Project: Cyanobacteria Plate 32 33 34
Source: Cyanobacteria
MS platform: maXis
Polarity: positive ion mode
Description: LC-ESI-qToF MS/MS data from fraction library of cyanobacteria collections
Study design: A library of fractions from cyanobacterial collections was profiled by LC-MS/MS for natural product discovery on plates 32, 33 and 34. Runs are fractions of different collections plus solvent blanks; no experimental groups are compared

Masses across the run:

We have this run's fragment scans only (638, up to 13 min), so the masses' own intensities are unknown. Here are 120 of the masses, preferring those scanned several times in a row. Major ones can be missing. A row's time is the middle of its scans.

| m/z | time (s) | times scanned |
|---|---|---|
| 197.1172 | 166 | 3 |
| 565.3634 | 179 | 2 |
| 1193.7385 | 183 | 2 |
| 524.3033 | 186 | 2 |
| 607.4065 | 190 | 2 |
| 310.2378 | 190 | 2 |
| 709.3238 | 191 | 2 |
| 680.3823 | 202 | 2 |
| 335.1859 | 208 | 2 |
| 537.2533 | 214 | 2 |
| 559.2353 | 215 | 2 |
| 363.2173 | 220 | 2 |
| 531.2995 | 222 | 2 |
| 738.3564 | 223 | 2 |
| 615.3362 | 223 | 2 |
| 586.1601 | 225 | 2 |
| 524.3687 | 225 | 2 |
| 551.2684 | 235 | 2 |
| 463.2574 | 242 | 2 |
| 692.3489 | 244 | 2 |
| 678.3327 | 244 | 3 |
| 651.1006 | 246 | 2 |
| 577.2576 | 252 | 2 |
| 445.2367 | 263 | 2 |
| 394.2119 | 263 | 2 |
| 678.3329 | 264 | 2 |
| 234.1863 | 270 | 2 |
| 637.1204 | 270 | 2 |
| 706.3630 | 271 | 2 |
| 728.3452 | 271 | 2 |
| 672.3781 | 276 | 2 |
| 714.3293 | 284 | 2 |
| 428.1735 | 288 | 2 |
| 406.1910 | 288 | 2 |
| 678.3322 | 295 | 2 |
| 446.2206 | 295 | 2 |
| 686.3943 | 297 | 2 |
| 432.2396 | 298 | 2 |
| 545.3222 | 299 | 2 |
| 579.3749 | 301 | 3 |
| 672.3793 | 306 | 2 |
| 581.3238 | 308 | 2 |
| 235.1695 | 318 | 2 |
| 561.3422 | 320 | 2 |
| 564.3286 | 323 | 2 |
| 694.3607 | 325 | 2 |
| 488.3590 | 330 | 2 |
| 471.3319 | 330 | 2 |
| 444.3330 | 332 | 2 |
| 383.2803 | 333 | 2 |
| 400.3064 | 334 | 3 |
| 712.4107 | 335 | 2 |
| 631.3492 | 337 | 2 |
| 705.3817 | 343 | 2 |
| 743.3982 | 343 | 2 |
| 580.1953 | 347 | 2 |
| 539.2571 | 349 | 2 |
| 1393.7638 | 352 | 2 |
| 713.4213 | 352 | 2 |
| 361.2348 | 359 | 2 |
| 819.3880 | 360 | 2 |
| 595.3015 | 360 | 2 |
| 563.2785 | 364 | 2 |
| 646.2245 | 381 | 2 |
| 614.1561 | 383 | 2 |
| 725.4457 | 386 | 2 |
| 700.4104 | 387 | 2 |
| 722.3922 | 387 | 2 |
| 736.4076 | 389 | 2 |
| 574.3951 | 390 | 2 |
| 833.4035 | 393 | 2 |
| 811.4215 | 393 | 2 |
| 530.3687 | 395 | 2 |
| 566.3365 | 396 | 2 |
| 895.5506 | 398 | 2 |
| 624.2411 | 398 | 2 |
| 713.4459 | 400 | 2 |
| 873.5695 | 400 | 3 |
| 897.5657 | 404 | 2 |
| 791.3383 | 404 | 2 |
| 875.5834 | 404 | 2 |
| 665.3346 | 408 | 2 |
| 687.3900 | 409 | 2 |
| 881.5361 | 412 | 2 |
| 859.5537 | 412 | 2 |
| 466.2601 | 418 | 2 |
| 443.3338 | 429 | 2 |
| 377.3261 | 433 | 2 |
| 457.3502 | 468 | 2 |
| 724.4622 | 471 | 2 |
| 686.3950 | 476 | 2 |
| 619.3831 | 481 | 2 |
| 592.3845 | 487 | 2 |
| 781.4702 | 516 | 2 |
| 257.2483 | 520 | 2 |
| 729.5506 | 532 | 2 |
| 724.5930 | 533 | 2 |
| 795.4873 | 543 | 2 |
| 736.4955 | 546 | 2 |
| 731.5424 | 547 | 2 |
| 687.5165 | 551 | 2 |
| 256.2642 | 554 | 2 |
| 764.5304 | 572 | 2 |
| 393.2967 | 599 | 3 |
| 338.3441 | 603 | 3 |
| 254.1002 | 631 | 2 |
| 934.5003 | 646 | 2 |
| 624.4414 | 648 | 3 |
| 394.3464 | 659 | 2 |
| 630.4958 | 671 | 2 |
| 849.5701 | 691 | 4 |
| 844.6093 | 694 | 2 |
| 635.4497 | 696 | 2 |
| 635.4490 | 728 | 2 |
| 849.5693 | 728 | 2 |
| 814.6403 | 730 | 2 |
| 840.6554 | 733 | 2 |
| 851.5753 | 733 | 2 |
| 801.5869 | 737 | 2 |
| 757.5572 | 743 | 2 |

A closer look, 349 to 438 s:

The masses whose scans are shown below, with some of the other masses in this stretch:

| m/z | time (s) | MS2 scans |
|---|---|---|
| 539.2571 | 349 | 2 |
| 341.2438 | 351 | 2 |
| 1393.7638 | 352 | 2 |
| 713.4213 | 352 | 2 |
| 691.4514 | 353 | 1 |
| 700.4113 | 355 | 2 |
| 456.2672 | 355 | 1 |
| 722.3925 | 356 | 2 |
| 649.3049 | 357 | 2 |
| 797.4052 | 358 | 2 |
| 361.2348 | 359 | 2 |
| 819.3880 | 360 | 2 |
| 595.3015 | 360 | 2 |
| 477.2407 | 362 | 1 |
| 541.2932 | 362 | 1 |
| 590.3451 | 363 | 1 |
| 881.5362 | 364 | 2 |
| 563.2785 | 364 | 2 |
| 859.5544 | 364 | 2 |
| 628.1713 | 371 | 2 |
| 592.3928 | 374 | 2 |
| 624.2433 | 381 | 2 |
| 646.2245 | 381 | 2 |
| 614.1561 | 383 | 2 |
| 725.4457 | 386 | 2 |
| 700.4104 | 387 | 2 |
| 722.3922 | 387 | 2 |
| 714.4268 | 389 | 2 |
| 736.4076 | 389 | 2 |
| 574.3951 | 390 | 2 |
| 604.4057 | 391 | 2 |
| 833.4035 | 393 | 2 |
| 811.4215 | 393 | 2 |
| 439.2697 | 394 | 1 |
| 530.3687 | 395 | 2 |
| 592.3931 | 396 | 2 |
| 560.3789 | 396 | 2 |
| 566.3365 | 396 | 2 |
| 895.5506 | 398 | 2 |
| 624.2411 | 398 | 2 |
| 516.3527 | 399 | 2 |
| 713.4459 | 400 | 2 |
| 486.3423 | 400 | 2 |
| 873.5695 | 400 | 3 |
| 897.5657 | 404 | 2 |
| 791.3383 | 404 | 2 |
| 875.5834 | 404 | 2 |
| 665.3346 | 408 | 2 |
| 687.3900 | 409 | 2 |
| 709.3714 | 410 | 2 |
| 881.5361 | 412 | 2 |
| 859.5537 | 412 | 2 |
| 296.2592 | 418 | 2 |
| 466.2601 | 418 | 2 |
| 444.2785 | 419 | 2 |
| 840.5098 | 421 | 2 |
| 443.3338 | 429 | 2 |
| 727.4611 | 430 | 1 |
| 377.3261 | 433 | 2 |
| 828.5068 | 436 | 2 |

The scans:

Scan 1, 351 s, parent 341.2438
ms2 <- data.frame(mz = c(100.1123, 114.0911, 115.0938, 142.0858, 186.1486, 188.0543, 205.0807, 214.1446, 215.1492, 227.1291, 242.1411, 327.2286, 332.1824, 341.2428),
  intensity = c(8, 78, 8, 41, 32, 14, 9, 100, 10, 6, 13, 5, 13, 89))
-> Assigned ions: 227.1291 C12H19O4+, 214.1446 C11H20NO3+, 186.1486 C10H20NO2+, 142.0858 C7H12NO2+, 114.0911 C6H12NO+, 100.1123 C6H14N+. Tentative composition C18H33N2O4+. Confidence 0.64.

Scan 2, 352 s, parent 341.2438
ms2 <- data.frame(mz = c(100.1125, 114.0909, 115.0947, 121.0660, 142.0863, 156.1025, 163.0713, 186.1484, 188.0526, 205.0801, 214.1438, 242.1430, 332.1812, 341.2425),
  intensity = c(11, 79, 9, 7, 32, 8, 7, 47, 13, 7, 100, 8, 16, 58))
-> Tentative composition C18H33N2O4+. Confidence 0.64.

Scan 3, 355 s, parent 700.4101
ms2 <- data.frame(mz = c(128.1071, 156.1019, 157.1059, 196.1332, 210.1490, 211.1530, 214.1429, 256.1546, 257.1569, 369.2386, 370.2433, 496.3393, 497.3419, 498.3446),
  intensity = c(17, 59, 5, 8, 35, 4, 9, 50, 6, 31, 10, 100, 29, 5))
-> No confident match or formula.

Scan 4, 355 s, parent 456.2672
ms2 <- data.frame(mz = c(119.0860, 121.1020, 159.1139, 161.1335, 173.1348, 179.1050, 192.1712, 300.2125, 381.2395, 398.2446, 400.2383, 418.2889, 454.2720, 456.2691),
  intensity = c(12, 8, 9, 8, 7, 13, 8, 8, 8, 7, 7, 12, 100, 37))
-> Small ions: 161.1335 C12H17+, 121.1020 C9H13+, 119.0860 C9H11+.

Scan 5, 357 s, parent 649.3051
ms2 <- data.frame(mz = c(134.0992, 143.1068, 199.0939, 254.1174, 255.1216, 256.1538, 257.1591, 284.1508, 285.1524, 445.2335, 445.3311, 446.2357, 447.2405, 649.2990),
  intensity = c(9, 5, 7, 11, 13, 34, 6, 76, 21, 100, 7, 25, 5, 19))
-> Ion C35H45N4O6S+, likely [M+H]+ of C35H44N4O6S; structure open. Confidence 0.85. Likely class: Carboxylic acids and derivatives.

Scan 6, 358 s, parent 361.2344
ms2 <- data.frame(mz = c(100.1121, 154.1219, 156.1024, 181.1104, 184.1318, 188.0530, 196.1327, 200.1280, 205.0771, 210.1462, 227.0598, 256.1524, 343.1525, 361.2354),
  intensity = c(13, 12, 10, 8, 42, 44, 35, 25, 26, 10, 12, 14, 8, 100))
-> Small ions: 156.1024 C8H14NO2+, 100.1121 C6H14N+.

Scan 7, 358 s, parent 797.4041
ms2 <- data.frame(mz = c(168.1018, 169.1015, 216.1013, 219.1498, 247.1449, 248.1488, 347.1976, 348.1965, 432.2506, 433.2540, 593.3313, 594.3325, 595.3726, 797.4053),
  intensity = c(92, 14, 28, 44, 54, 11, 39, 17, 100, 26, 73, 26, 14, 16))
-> Small ions: 169.1015 C13H13+.

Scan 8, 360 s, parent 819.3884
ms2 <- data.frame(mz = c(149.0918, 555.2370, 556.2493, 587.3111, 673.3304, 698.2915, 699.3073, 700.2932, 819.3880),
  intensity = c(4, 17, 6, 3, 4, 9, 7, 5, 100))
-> Mass differences fit C6H10O4 to 673.3304. Small ions: 149.0918 C5H13N2O3+.

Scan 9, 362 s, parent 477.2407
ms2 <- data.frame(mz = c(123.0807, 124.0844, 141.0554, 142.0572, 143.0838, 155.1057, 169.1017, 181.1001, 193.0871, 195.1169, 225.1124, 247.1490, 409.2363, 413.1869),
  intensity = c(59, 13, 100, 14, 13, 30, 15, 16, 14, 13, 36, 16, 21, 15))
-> Small ions: 169.1017 C13H13+, 141.0554 C7H9O3+, 123.0807 C8H11O+.

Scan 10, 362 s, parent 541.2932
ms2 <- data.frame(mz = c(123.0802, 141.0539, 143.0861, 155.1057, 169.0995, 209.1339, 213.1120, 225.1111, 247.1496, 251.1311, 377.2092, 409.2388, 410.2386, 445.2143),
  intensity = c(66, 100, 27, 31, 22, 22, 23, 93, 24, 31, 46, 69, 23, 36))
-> Small ions: 143.0861 C11H11+.

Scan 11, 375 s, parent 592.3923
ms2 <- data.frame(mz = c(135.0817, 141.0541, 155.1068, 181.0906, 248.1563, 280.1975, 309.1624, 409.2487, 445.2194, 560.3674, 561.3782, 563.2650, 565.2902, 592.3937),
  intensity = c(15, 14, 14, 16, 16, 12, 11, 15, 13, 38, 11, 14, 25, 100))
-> Mass differences fit CH4O to 560.3674.

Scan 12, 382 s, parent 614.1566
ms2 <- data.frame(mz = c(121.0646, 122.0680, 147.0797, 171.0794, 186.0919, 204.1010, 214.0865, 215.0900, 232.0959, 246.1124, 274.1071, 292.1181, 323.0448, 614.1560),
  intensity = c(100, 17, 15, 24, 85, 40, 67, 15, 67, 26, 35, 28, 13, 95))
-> Formula candidates: C22H32NO19+, score 0.69. Assuming C22H32NO19+: assigned product ions: 186.0919 C12H12NO+, 121.0646 C8H9O+.

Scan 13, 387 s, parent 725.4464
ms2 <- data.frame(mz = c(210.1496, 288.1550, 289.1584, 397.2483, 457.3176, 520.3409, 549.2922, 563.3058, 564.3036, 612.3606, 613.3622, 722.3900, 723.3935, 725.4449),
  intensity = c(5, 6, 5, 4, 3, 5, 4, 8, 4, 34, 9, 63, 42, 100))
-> Fragment formulas: 289.1584 C21H21O+, 210.1496 C12H20NO2+. Tentative composition C38H62N4NaO8+.

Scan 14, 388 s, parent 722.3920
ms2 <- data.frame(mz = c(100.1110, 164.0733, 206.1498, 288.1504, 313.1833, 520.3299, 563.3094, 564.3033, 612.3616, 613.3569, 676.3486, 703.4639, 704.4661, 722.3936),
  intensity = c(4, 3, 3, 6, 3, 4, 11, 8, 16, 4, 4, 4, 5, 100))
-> Mass differences fit C2H6O to 676.3486. Small ions: 100.1110 C6H14N+.

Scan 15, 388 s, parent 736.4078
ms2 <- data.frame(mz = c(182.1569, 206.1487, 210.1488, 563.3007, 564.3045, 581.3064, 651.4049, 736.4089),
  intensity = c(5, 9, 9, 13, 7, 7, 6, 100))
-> Tentative composition C43H54N5O6+. A better scan would help confirm this. Confidence 0.83.
Chance of each structure for C43H55N5O7 [M+H-H2O]+: Vindesine, CCC1(O)CC2CN(CCc3c([nH]c4ccccc34)C(C(=O)OC)(c3cc4c(cc3OC)N(C)C3C(O)(C(N)=O)C(O)C5(CC)C=CCN6CCC43C65)C2)C1 (24%); something else (76%)

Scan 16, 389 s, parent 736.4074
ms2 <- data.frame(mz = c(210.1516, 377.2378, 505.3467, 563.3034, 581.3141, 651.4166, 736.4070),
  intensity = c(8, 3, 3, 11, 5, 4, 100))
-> Peaks explained: 505.3467 C37H45O+, 377.2378 C16H33N4O6+. Tentative composition C43H54N5O6+. Confidence 0.85.

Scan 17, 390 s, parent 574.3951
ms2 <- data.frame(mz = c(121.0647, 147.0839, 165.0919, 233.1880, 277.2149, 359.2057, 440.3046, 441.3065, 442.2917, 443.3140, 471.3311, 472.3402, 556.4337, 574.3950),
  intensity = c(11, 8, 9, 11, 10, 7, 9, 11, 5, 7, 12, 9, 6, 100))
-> Fragments: 472.3402 C29H46NO4+, 471.3311 C26H47O7+, 441.3065 C21H45O9+, 277.2149 C18H29O2+, 165.0919 C10H13O2+, 121.0647 C8H9O+. Tentative composition C30H56NO9+. Confidence 0.54.

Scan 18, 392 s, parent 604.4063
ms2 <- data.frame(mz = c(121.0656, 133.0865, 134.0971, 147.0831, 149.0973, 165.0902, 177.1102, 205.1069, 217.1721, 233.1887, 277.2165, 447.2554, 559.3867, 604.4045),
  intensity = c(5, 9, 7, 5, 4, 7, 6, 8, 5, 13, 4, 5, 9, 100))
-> Mass differences fit CH3NO to 559.3867. Tentative composition C31H58NO10+. A better scan would help confirm this. Confidence 0.80.

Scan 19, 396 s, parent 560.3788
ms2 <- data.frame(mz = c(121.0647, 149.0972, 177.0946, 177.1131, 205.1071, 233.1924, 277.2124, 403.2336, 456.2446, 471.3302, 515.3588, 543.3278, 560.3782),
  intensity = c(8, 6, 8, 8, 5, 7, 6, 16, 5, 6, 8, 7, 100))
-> Mass differences fit CH3NO to 515.3588. Ion C29H54NO9+, likely [M+NH4]+ of C29H50O9; structure open. A better scan would help confirm this. Confidence 0.80.
Chance of each structure for C29H50O9 [M+NH4]+: CC(C)(C)CC(C)(C)c1ccc(OCCOCCOCCOCCOCCOCCOCCOC=O)cc1 (in silico) (10%); something else (90%)

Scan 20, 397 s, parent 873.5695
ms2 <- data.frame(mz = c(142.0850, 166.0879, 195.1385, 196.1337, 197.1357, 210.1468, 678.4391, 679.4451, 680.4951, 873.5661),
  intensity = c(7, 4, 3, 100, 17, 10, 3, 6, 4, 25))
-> Tentative composition C46H77N6O10+. Confidence 0.60.

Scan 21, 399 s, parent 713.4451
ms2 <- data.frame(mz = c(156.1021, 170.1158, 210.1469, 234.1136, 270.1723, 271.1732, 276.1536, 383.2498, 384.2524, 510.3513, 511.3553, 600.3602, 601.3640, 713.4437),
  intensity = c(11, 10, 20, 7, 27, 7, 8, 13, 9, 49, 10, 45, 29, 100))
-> Fragment formulas: 210.1469 C10H21NNaO2+, 170.1158 C7H17NNaO2+, 156.1021 C8H14NO2+. Ion C37H62N4NaO8+, likely [M+Na]+ of C37H62N4O8; structure open. Confidence 0.86. Likely class: Peptidomimetics.

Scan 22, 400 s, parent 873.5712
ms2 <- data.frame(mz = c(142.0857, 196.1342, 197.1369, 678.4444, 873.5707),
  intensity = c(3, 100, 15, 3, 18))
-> Tentative composition C46H77N6O10+. Confidence 0.60.

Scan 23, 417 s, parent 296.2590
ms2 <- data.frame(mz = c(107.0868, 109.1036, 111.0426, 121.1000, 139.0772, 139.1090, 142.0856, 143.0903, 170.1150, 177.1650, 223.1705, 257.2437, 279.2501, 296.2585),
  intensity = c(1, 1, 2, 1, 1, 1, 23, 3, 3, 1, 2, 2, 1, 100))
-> Tentative composition C18H34NO2+. A better scan would help confirm this. Confidence 0.85.

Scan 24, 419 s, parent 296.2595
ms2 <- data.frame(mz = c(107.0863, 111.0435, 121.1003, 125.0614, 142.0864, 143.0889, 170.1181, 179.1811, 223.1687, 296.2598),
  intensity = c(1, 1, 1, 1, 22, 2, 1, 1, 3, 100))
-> Assigned ions: 223.1687 C14H23O2+, 142.0864 C7H12NO2+, 121.1003 C9H13+. Ion C18H34NO2+, likely [M+H]+ of C18H33NO2; structure open. Confidence 0.91. Likely class: Fatty Acyls.

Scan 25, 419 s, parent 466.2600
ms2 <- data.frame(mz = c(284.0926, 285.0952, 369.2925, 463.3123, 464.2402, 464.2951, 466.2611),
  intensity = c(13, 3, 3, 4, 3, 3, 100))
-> Tentative composition C28H36NO5+.

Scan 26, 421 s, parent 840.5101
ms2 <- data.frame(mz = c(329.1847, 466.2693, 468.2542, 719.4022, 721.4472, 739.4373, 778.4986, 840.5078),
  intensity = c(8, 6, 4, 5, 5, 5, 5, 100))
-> Ion C43H71N5NaO10+, likely [M+Na]+ of C43H71N5O10; structure open. A better scan would help confirm this. Confidence 0.88.

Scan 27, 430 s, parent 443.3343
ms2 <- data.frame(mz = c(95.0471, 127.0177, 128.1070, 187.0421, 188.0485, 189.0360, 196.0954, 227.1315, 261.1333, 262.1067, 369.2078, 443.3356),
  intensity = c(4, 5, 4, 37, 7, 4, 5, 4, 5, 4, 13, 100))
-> Composition C23H48NaO6+; not identified further. Another ion of the same compound would help confirm this.

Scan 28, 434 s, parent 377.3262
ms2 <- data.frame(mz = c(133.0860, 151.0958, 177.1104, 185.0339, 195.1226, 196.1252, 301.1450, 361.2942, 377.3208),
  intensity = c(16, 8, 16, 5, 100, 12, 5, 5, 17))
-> Tentatively 2-[2-[2-(2-tridecoxyethoxy)ethoxy]ethoxy]ethanol, CCCCCCCCCCCCCOCCOCCOCCOCCO or a related isomer (C21H44O5, [M+H]+). Confidence 0.57. Likely class: Organooxygen compounds.

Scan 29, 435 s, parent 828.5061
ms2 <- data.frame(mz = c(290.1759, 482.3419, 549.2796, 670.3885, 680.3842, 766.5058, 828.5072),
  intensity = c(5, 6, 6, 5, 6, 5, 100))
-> Ion C42H71N5NaO10+, likely [M+Na]+ of C42H71N5O10; structure open. Another ion of the same compound would help confirm this. Confidence 0.73.

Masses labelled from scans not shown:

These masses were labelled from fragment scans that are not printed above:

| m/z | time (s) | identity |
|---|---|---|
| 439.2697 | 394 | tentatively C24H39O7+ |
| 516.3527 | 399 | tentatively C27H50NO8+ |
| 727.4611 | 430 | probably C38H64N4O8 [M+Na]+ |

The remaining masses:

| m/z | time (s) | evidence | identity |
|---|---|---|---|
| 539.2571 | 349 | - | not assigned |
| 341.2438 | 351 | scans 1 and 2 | tentatively C18H33N2O4+ |
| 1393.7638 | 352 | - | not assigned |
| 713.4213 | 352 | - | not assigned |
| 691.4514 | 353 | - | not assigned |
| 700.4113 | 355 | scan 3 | not assigned |
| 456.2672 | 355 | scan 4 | not assigned |
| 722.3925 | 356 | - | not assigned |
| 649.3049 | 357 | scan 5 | probably C35H44N4O6S [M+H]+ |
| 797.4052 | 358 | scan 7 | not assigned |
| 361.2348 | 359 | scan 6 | not assigned |
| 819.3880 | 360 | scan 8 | not assigned |
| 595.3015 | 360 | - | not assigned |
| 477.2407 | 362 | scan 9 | not assigned |
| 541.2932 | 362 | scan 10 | not assigned |
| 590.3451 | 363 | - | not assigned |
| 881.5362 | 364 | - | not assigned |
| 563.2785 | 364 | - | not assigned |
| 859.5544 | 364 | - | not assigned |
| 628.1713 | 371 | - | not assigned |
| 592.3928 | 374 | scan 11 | not assigned |
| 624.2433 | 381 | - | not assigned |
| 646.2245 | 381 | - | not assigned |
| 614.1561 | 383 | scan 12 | not assigned |
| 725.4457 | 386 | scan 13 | tentatively C38H62N4NaO8+ |
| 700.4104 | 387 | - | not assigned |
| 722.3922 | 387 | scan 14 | not assigned |
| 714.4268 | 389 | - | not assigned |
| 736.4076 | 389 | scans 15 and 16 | tentatively C43H54N5O6+ |
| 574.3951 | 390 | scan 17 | tentatively C30H56NO9+ |
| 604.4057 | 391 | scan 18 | tentatively C31H58NO10+ |
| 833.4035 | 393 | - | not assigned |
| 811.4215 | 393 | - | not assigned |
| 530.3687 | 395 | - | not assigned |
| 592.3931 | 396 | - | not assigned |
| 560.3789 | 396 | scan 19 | probably C29H50O9 [M+NH4]+ |
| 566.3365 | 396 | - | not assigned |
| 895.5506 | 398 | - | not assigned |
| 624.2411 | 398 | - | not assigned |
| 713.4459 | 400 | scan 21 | probably C37H62N4O8 [M+Na]+ |
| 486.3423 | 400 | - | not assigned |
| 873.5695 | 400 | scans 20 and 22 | tentatively C46H77N6O10+ |
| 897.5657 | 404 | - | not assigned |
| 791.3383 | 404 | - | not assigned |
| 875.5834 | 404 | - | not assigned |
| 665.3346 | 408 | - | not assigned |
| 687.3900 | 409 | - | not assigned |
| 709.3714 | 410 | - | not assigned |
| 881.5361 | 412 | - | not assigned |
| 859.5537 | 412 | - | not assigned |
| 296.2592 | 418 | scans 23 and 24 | probably C18H33NO2 [M+H]+ |
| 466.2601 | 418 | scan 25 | tentatively C28H36NO5+ |
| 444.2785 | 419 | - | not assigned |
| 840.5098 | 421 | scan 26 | probably C43H71N5O10 [M+Na]+ |
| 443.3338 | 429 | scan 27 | probably C23H48NaO6+ |
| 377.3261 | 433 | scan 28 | tentatively 2-[2-[2-(2-tridecoxyethoxy)ethoxy]ethoxy]ethanol or an isomer, C21H44O5 [M+H]+, usually a lab contaminant |
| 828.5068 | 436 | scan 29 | probably C42H71N5O10 [M+Na]+ |